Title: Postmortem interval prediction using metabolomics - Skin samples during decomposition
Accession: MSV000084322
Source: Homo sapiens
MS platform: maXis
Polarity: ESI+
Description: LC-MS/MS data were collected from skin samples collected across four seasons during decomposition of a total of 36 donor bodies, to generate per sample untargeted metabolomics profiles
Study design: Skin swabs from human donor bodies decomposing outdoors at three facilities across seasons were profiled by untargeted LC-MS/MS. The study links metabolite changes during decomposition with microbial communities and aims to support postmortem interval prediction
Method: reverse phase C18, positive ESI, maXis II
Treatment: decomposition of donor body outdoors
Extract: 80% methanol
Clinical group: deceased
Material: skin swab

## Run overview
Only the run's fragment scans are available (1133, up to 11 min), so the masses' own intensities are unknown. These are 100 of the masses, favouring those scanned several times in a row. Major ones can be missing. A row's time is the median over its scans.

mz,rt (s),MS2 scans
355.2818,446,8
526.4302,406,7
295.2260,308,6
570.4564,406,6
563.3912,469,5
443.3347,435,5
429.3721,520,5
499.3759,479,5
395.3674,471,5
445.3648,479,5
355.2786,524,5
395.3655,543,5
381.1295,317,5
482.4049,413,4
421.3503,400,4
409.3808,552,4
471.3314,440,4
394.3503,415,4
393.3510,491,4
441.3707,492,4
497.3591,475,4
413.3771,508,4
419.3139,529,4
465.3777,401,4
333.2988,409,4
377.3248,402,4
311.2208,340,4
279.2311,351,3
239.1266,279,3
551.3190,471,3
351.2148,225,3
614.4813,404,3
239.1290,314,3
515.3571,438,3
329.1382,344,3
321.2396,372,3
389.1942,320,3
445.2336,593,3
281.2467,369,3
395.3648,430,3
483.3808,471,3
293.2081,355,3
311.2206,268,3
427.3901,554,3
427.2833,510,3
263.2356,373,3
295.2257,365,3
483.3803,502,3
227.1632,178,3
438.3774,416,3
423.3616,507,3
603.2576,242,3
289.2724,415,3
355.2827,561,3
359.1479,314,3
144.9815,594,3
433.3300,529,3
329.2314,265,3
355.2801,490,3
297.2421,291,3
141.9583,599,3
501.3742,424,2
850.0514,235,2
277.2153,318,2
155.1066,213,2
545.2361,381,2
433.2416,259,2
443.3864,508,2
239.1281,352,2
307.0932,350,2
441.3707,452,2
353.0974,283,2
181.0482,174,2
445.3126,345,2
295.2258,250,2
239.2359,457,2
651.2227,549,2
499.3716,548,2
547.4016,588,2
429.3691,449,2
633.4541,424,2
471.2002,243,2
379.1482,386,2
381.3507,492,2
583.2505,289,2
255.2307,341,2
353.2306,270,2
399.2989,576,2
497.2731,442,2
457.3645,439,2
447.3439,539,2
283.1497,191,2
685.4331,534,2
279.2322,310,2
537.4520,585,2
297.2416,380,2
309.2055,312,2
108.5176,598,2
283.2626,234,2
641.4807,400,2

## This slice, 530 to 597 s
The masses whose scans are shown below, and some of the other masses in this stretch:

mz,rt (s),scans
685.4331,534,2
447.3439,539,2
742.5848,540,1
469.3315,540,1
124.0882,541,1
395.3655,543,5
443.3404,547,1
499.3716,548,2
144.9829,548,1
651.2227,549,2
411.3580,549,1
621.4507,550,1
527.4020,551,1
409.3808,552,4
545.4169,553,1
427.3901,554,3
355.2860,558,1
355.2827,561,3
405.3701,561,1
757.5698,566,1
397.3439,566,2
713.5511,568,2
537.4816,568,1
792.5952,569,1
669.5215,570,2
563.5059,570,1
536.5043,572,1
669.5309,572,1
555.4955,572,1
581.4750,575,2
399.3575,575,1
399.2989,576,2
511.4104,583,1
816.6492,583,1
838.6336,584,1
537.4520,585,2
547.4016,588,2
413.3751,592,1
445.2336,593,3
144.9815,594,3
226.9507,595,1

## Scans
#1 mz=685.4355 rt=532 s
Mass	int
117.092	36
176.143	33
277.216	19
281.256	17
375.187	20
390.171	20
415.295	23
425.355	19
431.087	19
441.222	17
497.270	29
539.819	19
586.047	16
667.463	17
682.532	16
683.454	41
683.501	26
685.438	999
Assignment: Composition C42H63NaO4P+; not identified further. Another ion of the same compound would help confirm this.

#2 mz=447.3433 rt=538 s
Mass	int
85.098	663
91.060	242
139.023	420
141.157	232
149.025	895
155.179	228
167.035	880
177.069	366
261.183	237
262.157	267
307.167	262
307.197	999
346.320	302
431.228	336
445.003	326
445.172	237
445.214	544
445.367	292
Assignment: Composition C28H47O4+; not identified further. A better scan would help confirm this. Much of the strong signal is not assigned to this ion.

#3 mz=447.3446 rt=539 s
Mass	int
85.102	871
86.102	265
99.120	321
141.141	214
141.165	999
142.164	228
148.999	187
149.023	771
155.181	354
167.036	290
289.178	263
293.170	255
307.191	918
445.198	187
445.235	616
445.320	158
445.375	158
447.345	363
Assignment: Composition C28H47O4+; not identified further. Class: Benzene and substituted derivatives.
Annotated peaks: m/z 85.102 C6H13+; m/z 141.165 C10H21+; m/z 149.023 C8H5O3+; m/z 155.181 C11H23+; m/z 289.178 C18H25O3+; m/z 307.191 C18H27O4+; m/z 447.345 C28H47O4+ (precursor)

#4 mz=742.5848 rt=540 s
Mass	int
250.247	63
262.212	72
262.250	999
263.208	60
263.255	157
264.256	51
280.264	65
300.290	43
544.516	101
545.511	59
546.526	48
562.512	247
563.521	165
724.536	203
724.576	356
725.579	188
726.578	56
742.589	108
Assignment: C42H80NO9+; most likely C42H79NO9 as [M+H]+. No structure assigned.
Annotated peaks: m/z 262.250 C18H32N+; m/z 280.264 C18H34NO+; m/z 300.290 C18H38NO2+; m/z 546.526 C36H68NO2+; m/z 563.521 C40H67O+; m/z 724.576 C42H78NO8+ (H2O lost); m/z 742.589 C42H80NO9+ (precursor)

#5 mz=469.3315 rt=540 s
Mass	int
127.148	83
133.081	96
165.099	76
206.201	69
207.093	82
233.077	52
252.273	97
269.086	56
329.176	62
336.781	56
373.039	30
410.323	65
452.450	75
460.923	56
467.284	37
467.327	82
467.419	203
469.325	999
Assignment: Composition C28H46NaO4+; not identified further. Another ion of the same compound would help confirm this.

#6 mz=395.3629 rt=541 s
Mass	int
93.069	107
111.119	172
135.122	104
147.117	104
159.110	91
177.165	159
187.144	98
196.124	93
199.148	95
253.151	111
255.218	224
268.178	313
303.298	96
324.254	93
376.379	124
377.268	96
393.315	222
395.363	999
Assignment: Tentative composition C29H47+. A better scan would help confirm this.

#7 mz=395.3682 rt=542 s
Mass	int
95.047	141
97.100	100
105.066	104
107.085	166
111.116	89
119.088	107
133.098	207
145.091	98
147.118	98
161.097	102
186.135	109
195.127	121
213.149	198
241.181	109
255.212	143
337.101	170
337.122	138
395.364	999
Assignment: Tentative composition C29H47+. A better scan would help confirm this.

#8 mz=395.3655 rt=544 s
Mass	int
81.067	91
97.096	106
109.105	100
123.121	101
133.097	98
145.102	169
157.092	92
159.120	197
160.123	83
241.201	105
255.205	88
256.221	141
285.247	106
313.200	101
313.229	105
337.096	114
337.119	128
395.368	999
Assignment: Tentative composition C29H47+. A better scan would help confirm this.

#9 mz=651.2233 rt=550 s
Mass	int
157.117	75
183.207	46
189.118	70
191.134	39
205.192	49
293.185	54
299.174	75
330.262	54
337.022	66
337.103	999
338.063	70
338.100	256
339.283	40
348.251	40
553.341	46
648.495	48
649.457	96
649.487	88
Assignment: Tentative composition C36H36NaO10+. A better scan would help confirm this.
Annotated peaks: m/z 293.185 C19H26NaO+; m/z 337.022 C14H9O10+

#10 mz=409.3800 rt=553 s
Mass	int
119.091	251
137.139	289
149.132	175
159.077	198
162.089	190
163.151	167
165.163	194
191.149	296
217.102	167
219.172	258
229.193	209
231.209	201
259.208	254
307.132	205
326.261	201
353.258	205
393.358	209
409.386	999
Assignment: Tentative composition C30H49+. Another ion of the same compound would help confirm this. Much of the strong signal is not assigned to this ion.

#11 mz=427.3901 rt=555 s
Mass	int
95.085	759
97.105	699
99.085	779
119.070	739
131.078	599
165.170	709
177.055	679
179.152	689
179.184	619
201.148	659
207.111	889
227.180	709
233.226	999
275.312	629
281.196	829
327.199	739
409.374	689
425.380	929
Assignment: Tentative composition C30H51O+. A better scan would help confirm this. Much of the strong signal is not assigned to this ion.

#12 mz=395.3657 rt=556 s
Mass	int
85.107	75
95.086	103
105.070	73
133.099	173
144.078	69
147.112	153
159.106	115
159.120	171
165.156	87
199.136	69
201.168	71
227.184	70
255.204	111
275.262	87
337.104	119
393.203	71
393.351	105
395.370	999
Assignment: Tentative composition C29H47+. A better scan would help confirm this.

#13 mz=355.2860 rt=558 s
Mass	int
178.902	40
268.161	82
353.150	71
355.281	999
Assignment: Tentative composition C21H39O4+. A better scan would help confirm this.

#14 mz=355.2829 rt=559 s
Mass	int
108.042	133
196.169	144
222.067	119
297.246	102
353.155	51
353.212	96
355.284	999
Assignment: Tentative composition C21H39O4+. A better scan would help confirm this.

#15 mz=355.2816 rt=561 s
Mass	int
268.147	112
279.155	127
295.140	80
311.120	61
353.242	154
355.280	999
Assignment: Tentative composition C21H39O4+. A better scan would help confirm this.

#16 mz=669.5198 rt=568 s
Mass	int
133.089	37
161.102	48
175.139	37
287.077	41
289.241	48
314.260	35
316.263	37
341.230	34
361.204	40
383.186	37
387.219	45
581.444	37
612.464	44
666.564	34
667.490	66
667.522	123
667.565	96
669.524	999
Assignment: No confident formula. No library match.

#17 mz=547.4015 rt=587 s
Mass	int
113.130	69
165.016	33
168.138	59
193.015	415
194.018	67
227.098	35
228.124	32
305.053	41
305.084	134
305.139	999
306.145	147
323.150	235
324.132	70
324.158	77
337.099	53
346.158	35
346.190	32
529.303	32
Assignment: C33H55O6+; most likely C33H54O6 as [M+H]+. No structure assigned. A better scan would help confirm this.
Annotated peaks: m/z 193.015 C9H5O5+; m/z 305.139 C17H21O5+; m/z 323.150 C17H23O6+
Ranked candidates for C33H54O6 [M+H]+: Tris(2-ethylhexyl)trimellitate, CCCCC(CC)COC(=O)c1ccc(C(=O)OCC(CC)CCCC)c(C(=O)OCC(CC)CCCC)c1 (0.17); tris(2-methylheptyl) benzene-1,2,4-tricarboxylate, CCCCCC(C)COC(=O)c1ccc(C(=O)OCC(C)CCCCC)c(C(=O)OCC(C)CCCCC)c1 (0.09); trioctyl benzene-1,2,4-tricarboxylate, CCCCCCCCOC(=O)c1ccc(C(=O)OCCCCCCCC)c(C(=O)OCCCCCCCC)c1 (0.09); CCCCCC(C)COC(=O)c1ccc(C(=O)OCCC(C)CCCC)c(C(=O)OCCCCC(C)CC)c1 (0.03); other (0.62)

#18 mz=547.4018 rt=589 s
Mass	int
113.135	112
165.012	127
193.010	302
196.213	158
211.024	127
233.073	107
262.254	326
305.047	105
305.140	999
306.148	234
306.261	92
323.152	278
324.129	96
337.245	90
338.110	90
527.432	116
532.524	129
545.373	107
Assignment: C33H55O6+; most likely C33H54O6 as [M+H]+. No structure assigned. Class: Benzene and substituted derivatives.
Annotated peaks: m/z 211.024 C9H7O6+; m/z 305.140 C17H21O5+; m/z 323.152 C17H23O6+

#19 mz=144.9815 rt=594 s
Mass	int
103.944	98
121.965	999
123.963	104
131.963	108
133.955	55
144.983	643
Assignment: Tentative composition C5H2N2NaS+. A better scan would help confirm this. Much of the strong signal is not assigned to this ion.

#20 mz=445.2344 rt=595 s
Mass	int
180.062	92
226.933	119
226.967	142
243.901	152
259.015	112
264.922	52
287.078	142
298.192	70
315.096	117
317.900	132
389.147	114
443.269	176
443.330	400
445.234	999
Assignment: Tentative composition C20H39NaO7P+. A better scan would help confirm this.

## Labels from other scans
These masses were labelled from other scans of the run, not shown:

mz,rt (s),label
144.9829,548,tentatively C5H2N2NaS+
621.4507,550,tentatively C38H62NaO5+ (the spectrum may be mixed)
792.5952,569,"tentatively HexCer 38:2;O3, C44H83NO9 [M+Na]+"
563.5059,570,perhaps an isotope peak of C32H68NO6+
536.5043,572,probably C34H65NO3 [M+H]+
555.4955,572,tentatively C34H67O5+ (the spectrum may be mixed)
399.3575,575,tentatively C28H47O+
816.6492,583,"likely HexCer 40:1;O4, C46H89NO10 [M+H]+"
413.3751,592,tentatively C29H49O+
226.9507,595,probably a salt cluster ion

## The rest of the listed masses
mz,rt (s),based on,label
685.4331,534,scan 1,probably C42H63NaO4P+
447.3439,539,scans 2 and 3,probably C28H47O4+ (the spectrum may be mixed)
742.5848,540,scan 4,probably C42H79NO9 [M+H]+
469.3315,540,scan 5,probably C28H46NaO4+
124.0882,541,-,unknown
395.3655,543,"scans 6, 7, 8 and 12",tentatively C29H47+
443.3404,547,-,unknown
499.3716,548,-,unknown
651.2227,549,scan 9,tentatively C36H36NaO10+
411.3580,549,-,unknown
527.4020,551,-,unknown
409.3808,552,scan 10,tentatively C30H49+ (the spectrum may be mixed)
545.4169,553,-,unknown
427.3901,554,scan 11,tentatively C30H51O+ (the spectrum may be mixed)
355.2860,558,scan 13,tentatively C21H39O4+
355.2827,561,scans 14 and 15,tentatively C21H39O4+
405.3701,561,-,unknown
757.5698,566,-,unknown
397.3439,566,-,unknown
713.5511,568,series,"likely a PEG-type polymer or detergent, one of a series 44.026 Da apart in neutral mass"
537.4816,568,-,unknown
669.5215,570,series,"likely a PEG-type polymer or detergent, one of a series 44.026 Da apart in neutral mass"
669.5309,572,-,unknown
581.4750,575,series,"likely a PEG-type polymer or detergent, one of a series 44.026 Da apart in neutral mass"
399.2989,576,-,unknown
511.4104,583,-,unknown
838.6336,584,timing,probably [M+Na]+ of the molecule that gives 816.6492 (likely HexCer 40:1;O4)
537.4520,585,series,"likely a PEG-type polymer or detergent, one of a series 44.026 Da apart in neutral mass"
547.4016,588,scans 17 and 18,probably C33H54O6 [M+H]+
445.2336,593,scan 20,tentatively C20H39NaO7P+
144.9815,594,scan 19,tentatively C5H2N2NaS+ (the spectrum may be mixed)

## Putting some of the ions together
- At 583 s, 2 masses probably come from one molecule, likely HexCer 40:1;O4 (C46H89NO10): 816.6492 [M+H]+ and 838.6336 [M+Na]+.